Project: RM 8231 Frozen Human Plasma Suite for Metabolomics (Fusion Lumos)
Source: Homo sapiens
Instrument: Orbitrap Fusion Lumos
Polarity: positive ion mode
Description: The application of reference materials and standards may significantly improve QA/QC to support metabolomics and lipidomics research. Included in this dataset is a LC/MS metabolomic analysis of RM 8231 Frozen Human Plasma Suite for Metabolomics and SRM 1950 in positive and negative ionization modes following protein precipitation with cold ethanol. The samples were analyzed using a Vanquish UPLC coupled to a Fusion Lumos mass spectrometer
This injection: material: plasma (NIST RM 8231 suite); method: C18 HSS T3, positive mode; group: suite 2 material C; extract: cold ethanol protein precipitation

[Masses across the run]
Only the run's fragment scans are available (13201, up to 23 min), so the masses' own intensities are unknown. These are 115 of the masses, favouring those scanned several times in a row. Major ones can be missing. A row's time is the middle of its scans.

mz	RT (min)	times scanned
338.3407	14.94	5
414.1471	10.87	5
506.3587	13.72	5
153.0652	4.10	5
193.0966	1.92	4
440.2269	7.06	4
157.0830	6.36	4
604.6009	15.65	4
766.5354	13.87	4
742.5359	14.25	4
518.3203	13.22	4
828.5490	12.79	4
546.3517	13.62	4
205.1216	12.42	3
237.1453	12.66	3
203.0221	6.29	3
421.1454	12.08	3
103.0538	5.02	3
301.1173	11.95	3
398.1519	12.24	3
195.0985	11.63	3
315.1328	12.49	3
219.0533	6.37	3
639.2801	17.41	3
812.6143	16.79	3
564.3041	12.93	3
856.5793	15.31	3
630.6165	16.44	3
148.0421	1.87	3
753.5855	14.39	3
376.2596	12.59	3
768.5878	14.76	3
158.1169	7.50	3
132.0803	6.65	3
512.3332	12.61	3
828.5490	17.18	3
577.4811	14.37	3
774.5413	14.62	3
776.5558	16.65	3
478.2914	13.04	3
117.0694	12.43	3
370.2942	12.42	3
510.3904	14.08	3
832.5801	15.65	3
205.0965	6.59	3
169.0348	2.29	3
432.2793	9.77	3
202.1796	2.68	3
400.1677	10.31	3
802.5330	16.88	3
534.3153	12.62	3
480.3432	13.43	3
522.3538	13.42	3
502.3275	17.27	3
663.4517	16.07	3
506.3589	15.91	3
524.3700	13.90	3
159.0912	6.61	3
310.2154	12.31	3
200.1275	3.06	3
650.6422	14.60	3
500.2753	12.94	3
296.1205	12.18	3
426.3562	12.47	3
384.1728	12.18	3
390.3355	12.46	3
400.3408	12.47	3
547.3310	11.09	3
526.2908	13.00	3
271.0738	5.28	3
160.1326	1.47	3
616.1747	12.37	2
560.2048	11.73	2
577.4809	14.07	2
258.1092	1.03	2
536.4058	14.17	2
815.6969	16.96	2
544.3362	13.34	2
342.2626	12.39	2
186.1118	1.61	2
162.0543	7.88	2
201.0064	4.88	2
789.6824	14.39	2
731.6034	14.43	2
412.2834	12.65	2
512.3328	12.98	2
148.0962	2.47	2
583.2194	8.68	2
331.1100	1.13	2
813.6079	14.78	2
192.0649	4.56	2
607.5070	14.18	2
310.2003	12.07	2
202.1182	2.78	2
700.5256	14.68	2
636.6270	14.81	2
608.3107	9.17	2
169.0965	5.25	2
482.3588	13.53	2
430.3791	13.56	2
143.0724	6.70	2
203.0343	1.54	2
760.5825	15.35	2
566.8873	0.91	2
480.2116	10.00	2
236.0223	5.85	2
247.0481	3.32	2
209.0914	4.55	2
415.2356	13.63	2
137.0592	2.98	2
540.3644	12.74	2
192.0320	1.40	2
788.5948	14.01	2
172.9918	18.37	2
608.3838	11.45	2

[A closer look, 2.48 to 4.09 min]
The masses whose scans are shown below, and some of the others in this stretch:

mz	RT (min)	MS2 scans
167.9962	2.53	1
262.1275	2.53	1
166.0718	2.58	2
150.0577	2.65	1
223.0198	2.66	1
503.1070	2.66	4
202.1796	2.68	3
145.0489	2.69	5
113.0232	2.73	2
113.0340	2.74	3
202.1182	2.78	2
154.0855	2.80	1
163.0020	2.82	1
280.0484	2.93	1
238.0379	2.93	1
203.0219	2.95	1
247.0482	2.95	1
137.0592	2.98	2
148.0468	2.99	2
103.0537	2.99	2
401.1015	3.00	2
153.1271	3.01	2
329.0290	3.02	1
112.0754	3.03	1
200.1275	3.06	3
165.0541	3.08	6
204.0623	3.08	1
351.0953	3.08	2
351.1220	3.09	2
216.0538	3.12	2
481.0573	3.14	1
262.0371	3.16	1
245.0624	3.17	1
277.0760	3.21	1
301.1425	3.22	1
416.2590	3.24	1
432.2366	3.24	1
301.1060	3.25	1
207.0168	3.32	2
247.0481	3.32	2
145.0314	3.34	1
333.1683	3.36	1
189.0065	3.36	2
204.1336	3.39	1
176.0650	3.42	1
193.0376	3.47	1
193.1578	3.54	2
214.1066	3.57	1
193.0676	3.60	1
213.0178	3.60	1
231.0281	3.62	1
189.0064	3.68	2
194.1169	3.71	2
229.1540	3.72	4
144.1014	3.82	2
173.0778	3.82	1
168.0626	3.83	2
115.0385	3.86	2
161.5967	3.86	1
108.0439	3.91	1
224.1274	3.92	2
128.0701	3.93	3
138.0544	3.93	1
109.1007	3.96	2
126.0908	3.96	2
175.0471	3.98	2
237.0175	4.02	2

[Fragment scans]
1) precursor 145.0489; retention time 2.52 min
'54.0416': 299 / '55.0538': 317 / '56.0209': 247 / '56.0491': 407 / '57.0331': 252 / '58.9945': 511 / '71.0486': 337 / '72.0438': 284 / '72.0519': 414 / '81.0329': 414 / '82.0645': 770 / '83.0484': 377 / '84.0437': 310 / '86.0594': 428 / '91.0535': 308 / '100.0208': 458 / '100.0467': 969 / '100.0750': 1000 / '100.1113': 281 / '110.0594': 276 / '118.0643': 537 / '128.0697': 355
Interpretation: Neutral losses: CH2O2 + H2O to 81.0329, C2H2O3 to 71.0486. Small ions: 110.0594 C6H8NO+, 91.0535 C7H7+, 84.0437 C4H6NO+, 83.0484 C5H7O+, 82.0645 C5H8N+, 81.0329 C5H5O+, 72.0438 C3H6NO+, 71.0486 C4H7O+, 57.0331 C3H5O+, 55.0538 C4H7+.

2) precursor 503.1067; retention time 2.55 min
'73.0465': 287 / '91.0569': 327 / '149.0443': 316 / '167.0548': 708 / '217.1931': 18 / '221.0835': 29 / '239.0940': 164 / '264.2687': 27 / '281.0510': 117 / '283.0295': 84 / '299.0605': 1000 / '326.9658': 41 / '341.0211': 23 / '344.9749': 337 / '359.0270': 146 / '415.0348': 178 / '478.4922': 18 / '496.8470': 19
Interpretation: Small ions: 167.0548 C6H7N4O2+, 149.0443 C6H5N4O+.

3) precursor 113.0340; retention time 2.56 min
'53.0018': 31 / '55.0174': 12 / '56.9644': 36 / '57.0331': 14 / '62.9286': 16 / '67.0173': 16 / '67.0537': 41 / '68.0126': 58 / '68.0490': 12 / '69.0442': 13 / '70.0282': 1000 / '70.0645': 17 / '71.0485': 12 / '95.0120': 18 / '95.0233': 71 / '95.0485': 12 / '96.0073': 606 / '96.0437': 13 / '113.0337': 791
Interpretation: [M+H]+ of C4H4N2O2; best candidate, uncertain: Uracil, O=c1cc[nH]c(=O)[nH]1.
Peak assignments: m/z 68.0126 C3H2NO+ (CH3NO lost); m/z 70.0282 C3H4NO+ (HNCO lost); m/z 95.0233 C4H3N2O+ (H2O lost); m/z 96.0073 C4H2NO2+ (NH3 lost); m/z 113.0337 C4H5N2O2+ precursor
Ranked candidates for C4H4N2O2 [M+H]+: Uracil, O=c1cc[nH]c(=O)[nH]1, p=0.61; none of these, p=0.39

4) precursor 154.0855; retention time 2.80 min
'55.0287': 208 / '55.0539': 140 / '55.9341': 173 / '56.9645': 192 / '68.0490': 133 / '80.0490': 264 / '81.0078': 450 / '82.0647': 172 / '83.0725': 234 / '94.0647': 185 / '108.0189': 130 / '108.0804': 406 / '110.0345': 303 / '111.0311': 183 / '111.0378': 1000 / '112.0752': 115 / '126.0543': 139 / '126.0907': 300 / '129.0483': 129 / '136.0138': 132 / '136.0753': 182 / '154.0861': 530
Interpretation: Ion formula probably C8H12NO2+.
Peak assignments: m/z 55.0539 C4H7+ (C4H5NO2 lost); m/z 68.0490 C4H6N+ (C4H6O2 lost); m/z 80.0490 C5H6N+ (C3H6O2 lost); m/z 82.0647 C5H8N+ (C3H4O2 lost); m/z 94.0647 C6H8N+ (C2H4O2 lost); m/z 108.0189 C6H4O2+•; m/z 108.0804 C7H10N+ (CH2O2 lost); m/z 110.0345 C6H6O2+•; m/z 111.0311 C5H5NO2+•; m/z 112.0752 C6H10NO+ (C2H2O lost); m/z 126.0543 C6H8NO2+ (C2H4 lost); m/z 126.0907 C7H12NO+ (CO lost); m/z 136.0753 C8H10NO+ (H2O lost); m/z 154.0861 C8H12NO2+ precursor

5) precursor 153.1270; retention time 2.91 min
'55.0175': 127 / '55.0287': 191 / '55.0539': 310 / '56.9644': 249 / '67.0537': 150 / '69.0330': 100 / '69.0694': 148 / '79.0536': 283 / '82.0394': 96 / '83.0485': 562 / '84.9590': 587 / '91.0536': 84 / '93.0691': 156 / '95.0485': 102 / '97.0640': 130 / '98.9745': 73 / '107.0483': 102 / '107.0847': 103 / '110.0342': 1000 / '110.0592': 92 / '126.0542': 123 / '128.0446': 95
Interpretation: Ion formula probably C10H17O+.

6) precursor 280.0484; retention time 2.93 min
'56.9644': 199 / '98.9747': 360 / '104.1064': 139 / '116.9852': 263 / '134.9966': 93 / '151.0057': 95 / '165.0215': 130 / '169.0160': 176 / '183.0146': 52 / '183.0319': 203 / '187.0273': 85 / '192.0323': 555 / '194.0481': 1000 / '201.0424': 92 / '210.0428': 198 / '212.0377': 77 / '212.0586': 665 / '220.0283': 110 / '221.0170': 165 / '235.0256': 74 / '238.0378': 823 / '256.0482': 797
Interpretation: Reads as calcium adduct ion (CaC11H14NO5+).

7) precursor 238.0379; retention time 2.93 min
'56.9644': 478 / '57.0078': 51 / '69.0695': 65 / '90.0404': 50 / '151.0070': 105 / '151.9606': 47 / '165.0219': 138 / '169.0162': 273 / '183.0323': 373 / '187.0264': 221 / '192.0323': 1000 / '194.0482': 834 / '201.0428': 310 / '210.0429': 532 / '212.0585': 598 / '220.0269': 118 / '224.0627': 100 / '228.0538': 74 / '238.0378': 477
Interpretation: Reads as calcium adduct ion (CaC9H12NO4+).

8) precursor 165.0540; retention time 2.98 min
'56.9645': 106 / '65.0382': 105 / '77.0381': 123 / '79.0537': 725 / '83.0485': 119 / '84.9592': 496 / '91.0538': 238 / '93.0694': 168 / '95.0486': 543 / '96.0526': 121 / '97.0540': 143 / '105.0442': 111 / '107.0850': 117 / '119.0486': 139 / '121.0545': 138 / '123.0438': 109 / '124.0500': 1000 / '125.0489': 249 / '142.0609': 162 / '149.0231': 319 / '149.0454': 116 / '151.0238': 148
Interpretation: Ion formula C9H9O3+; adduct and structure open. Much of the strong signal is not assigned to this ion.

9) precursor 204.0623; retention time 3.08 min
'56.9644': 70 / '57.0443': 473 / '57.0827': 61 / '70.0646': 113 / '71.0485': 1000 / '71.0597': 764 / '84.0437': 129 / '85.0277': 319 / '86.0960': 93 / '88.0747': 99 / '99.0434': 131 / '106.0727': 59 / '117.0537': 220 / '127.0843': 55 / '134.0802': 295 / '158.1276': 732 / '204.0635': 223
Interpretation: Ion formula C9H11NNaO3+; adduct and structure open. Another ion of the same compound would help confirm this.

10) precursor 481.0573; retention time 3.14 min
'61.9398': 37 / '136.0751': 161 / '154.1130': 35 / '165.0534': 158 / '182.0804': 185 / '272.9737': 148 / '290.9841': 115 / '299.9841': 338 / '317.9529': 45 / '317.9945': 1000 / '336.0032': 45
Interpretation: Small ions: 136.0751 C8H10NO+. Ranked ion formulas (unconfirmed): C16H21N2O11S2+ 0.23.

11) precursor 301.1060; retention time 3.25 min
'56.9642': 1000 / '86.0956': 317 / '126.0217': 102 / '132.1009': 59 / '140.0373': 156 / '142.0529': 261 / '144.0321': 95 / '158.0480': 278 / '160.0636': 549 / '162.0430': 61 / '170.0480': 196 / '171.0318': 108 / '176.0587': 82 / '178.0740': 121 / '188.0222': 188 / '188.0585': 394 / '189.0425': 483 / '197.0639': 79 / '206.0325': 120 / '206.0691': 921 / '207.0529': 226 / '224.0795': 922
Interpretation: Small ions: 132.1009 C6H14NO2+, 86.0956 C5H12N+.

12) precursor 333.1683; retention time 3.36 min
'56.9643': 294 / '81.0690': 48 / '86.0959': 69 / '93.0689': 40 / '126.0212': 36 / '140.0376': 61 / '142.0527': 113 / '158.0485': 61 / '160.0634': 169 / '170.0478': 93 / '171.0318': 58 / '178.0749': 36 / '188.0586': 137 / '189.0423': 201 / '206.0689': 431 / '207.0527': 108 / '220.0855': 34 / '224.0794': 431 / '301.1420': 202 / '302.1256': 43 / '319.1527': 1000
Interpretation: Neutral losses: CH4O to 301.1420. Small ions: 86.0959 C5H12N+.

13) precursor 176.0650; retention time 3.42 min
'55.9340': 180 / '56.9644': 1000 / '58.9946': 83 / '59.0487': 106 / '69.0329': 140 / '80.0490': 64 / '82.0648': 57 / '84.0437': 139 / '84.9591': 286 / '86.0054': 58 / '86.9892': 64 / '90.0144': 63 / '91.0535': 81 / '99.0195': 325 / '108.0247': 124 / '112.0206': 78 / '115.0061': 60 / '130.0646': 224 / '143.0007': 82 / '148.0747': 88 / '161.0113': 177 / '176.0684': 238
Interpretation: Unknown.

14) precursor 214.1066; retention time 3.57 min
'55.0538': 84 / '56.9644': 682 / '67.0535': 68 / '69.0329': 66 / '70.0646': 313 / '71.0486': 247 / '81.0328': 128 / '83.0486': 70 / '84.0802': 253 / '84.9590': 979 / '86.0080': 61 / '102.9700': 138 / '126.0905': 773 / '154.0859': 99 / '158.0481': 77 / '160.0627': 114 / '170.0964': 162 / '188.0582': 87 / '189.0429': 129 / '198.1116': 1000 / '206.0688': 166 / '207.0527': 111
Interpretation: Ion formula C10H16NO4+; adduct and structure open.

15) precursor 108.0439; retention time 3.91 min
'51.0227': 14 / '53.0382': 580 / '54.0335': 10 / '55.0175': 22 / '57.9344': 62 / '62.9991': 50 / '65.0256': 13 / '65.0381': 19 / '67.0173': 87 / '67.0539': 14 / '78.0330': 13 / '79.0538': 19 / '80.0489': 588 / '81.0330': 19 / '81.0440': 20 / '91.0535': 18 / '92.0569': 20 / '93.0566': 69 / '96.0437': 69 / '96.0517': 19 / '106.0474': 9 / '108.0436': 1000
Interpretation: Ion formula C6H6NO+; adduct and structure open.
Peak assignments: m/z 53.0382 C4H5+ (C2HNO lost); m/z 67.0173 C4H3O+ (C2H3N lost); m/z 80.0489 C5H6N+ (CO lost); m/z 108.0436 C6H6NO+ precursor

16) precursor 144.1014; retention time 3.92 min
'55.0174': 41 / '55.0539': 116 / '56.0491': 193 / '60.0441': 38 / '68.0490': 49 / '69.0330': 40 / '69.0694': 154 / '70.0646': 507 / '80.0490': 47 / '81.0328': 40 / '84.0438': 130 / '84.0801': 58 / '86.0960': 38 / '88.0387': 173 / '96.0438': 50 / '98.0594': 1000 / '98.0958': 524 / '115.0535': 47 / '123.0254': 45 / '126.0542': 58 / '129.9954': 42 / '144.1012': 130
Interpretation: Ion formula C7H14NO2+; adduct and structure open.
Peak assignments: m/z 55.0174 C3H3O+ (C4H11NO lost); m/z 55.0539 C4H7+ (C3H7NO2 lost); m/z 56.0491 C3H6N+ (C4H8O2 lost); m/z 68.0490 C4H6N+ (C3H8O2 lost); m/z 69.0330 C4H5O+ (C3H9NO lost); m/z 69.0694 C5H9+ (C2H5NO2 lost); m/z 70.0646 C4H8N+ (C3H6O2 lost); m/z 80.0490 C5H6N+; m/z 84.0438 C4H6NO+ (C3H8O lost); m/z 84.0801 C5H10N+ (C2H4O2 lost); m/z 88.0387 C3H6NO2+ (C4H8 lost); m/z 96.0438 C5H6NO+; m/z 98.0594 C5H8NO+ (C2H6O lost); m/z 98.0958 C6H12N+ (CH2O2 lost); m/z 144.1012 C7H14NO2+ precursor

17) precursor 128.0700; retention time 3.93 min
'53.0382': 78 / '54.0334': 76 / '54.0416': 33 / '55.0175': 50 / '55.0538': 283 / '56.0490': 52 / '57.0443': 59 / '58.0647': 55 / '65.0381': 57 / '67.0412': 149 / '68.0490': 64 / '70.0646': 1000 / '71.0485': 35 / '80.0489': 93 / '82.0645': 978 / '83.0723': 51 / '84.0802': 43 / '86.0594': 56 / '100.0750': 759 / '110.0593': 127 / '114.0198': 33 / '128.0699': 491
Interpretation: Ion formula C6H10NO2+; adduct and structure open.
Peak assignments: m/z 53.0382 C4H5+ (C2H5NO2 lost); m/z 54.0334 C3H4N+ (C3H6O2 lost); m/z 55.0175 C3H3O+ (C3H7NO lost); m/z 55.0538 C4H7+ (C2H3NO2 lost); m/z 56.0490 C3H6N+ (C3H4O2 lost); m/z 58.0647 C3H8N+ (C3H2O2 lost); m/z 65.0381 C5H5+ (CH5NO2 lost); m/z 68.0490 C4H6N+ (C2H4O2 lost); m/z 70.0646 C4H8N+ (C2H2O2 lost); m/z 80.0489 C5H6N+ (CH4O2 lost); m/z 82.0645 C5H8N+ (CH2O2 lost); m/z 84.0802 C5H10N+ (CO2 lost); m/z 86.0594 C4H8NO+ (C2H2O lost); m/z 100.0750 C5H10NO+ (CO lost); m/z 110.0593 C6H8NO+ (H2O lost); m/z 128.0699 C6H10NO2+ precursor

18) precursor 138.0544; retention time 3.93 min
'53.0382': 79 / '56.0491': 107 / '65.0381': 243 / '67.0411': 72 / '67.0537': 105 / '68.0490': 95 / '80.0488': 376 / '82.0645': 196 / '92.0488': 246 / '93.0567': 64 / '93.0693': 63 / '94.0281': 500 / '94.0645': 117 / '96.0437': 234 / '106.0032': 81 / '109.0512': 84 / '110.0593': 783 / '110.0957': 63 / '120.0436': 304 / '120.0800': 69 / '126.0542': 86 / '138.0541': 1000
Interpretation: Ion formula C7H8NO2+; adduct and structure open.
Peak assignments: m/z 53.0382 C4H5+ (C3H3NO2 lost); m/z 56.0491 C3H6N+ (C4H2O2 lost); m/z 65.0381 C5H5+ (C2H3NO2 lost); m/z 67.0537 C5H7+ (C2HNO2 lost); m/z 68.0490 C4H6N+ (C3H2O2 lost); m/z 80.0488 C5H6N+ (C2H2O2 lost); m/z 82.0645 C5H8N+ (C2O2 lost); m/z 92.0488 C6H6N+ (CH2O2 lost); m/z 94.0281 C5H4NO+ (C2H4O lost); m/z 94.0645 C6H8N+ (CO2 lost); m/z 96.0437 C5H6NO+ (C2H2O lost); m/z 109.0512 C6H7NO+•; m/z 110.0593 C6H8NO+ (CO lost); m/z 120.0436 C7H6NO+ (H2O lost); m/z 138.0541 C7H8NO2+ precursor

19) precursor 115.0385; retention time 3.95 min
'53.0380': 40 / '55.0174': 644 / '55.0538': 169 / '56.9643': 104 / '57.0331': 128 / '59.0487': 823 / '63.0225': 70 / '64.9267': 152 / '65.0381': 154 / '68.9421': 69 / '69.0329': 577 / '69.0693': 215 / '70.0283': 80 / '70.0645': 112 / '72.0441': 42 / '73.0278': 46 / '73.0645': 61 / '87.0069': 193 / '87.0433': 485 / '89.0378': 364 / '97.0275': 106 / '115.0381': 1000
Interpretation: Formula only (level 4): ion C5H7O3+; adduct uncertain.
Peak assignments: m/z 53.0380 C4H5+ (CH2O3 lost); m/z 55.0174 C3H3O+ (C2H4O2 lost); m/z 57.0331 C3H5O+ (C2H2O2 lost); m/z 59.0487 C3H7O+ (C2O2 lost); m/z 69.0329 C4H5O+ (CH2O2 lost); m/z 73.0278 C3H5O2+ (C2H2O lost); m/z 87.0069 C3H3O3+ (C2H4 lost); m/z 87.0433 C4H7O2+ (CO lost); m/z 97.0275 C5H5O2+ (H2O lost); m/z 115.0381 C5H7O3+ precursor

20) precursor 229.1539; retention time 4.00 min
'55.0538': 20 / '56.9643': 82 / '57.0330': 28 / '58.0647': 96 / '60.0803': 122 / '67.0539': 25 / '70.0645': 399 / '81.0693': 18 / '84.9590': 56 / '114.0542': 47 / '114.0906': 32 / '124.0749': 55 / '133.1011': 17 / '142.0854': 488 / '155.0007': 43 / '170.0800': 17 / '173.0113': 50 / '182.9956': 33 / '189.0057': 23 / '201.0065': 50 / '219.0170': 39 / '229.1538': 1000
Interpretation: Ion formula C11H21N2O3+; adduct and structure open.
Peak assignments: m/z 55.0538 C4H7+; m/z 57.0330 C3H5O+; m/z 58.0647 C3H8N+; m/z 60.0803 C3H10N+; m/z 67.0539 C5H7+; m/z 70.0645 C4H8N+; m/z 114.0542 C5H8NO2+; m/z 114.0906 C6H12NO+; m/z 124.0749 C7H10NO+; m/z 142.0854 C7H12NO2+ (C4H9NO lost); m/z 229.1538 C11H21N2O3+ precursor

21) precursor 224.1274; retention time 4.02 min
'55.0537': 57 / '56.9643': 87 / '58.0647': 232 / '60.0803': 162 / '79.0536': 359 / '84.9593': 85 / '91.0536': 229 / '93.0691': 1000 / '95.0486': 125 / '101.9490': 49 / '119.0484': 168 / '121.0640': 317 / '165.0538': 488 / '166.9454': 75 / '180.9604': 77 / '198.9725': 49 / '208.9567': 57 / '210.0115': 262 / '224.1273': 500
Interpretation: Ion formula C12H18NO3+; adduct and structure open.
Peak assignments: m/z 55.0537 C4H7+; m/z 58.0647 C3H8N+; m/z 60.0803 C3H10N+; m/z 79.0536 C6H7+; m/z 91.0536 C7H7+; m/z 93.0691 C7H9+; m/z 95.0486 C6H7O+; m/z 119.0484 C8H7O+; m/z 121.0640 C8H9O+; m/z 165.0538 C9H9O3+ (C3H9N lost); m/z 224.1273 C12H18NO3+ precursor
Ranked candidates for C12H18NO3 [M]+: tyrosine betaine, C[N+](C)(C)C(Cc1ccc(O)cc1)C(=O)O, p=0.10; C[N+](C)(C)CC(OC(=O)O)c1ccccc1 (in silico), p=0.05; none of these, p=0.85

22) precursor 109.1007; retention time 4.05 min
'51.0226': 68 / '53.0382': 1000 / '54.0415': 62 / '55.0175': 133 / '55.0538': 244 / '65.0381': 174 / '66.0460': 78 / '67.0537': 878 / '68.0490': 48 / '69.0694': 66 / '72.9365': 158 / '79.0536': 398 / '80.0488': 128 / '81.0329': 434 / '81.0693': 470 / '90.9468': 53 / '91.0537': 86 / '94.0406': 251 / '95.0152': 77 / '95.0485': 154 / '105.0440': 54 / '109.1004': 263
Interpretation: Ion formula C8H13+; adduct and structure open. May be an in-source fragment.
Peak assignments: m/z 51.0226 C4H3+ (C4H10 lost); m/z 53.0382 C4H5+ (C4H8 lost); m/z 55.0538 C4H7+ (C4H6 lost); m/z 65.0381 C5H5+ (C3H8 lost); m/z 67.0537 C5H7+ (C3H6 lost); m/z 69.0694 C5H9+ (C3H4 lost); m/z 79.0536 C6H7+ (C2H6 lost); m/z 81.0693 C6H9+ (C2H4 lost); m/z 109.1004 C8H13+ precursor

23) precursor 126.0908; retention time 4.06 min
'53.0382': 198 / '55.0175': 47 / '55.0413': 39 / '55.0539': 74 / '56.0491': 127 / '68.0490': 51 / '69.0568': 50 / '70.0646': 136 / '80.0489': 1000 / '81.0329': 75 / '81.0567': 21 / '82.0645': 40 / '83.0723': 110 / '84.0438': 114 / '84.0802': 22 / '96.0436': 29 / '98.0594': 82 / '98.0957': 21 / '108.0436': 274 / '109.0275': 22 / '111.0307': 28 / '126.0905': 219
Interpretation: Ion formula C7H12NO+; adduct and structure open.
Peak assignments: m/z 53.0382 C4H5+ (C3H7NO lost); m/z 55.0175 C3H3O+ (C4H9N lost); m/z 55.0539 C4H7+ (C3H5NO lost); m/z 56.0491 C3H6N+ (C4H6O lost); m/z 68.0490 C4H6N+ (C3H6O lost); m/z 70.0646 C4H8N+ (C3H4O lost); m/z 80.0489 C5H6N+ (C2H6O lost); m/z 81.0329 C5H5O+ (C2H7N lost); m/z 82.0645 C5H8N+ (C2H4O lost); m/z 84.0438 C4H6NO+ (C3H6 lost); m/z 98.0594 C5H8NO+ (C2H4 lost); m/z 126.0905 C7H12NO+ precursor

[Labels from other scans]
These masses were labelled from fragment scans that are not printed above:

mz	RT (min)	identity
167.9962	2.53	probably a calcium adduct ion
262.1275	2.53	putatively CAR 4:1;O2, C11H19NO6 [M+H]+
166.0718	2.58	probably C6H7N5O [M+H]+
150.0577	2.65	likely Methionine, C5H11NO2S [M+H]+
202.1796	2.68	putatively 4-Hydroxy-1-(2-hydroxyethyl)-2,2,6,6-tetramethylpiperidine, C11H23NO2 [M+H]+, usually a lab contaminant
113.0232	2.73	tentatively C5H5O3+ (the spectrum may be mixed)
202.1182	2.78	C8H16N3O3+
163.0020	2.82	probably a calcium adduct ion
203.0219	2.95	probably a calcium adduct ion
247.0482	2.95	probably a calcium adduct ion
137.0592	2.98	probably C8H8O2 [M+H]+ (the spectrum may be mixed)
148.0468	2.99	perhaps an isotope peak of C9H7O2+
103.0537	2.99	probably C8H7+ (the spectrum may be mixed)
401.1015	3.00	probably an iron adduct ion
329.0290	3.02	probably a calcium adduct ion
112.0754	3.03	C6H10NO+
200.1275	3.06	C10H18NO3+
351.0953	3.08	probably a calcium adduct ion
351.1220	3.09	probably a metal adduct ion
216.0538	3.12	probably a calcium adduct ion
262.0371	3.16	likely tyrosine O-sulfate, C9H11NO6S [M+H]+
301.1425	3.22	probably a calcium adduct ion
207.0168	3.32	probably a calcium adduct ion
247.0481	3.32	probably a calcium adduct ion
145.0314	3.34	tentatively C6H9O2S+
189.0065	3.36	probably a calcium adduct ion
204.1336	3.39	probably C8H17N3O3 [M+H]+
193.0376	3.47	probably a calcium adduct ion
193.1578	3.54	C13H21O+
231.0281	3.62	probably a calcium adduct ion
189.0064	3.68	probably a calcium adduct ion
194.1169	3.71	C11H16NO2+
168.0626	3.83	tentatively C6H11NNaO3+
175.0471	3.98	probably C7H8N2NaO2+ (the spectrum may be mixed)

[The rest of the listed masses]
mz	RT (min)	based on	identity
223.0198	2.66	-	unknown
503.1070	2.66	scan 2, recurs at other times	unknown (perhaps background, or a peak's tail)
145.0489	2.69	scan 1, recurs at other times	unknown (perhaps background, or a peak's tail)
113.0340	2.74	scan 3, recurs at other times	tentatively Uracil, C4H4N2O2 [M+H]+ (perhaps background, or a peak's tail)
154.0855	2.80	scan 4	tentatively C8H12NO2+
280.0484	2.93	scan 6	probably a calcium adduct ion
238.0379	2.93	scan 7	probably a calcium adduct ion
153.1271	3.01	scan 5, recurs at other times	tentatively C10H17O+ (perhaps background, or a peak's tail)
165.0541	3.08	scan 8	probably C9H9O3+ (the spectrum may be mixed)
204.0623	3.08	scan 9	probably C9H11NNaO3+
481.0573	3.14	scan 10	unknown
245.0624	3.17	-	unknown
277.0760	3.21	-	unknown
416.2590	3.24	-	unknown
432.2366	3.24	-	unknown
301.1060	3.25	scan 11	unknown
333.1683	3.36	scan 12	unknown
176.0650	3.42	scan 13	unknown
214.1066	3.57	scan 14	probably C10H16NO4+
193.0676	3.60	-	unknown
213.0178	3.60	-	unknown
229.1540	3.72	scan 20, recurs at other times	C11H21N2O3+ (perhaps background, or a peak's tail)
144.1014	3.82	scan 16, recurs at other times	C7H14NO2+ (perhaps background, or a peak's tail)
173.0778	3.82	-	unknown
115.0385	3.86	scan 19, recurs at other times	C5H7O3+ (perhaps background, or a peak's tail)
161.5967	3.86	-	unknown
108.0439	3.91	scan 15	C6H6NO+
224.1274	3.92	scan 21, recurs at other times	C12H18NO3+ (perhaps background, or a peak's tail)
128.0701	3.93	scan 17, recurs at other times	C6H10NO2+ (perhaps background, or a peak's tail)
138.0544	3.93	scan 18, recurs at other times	C7H8NO2+ (perhaps background, or a peak's tail)
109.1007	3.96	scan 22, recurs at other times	C8H13+ (perhaps background, or a peak's tail)
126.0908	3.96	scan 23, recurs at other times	C7H12NO+ (perhaps background, or a peak's tail)
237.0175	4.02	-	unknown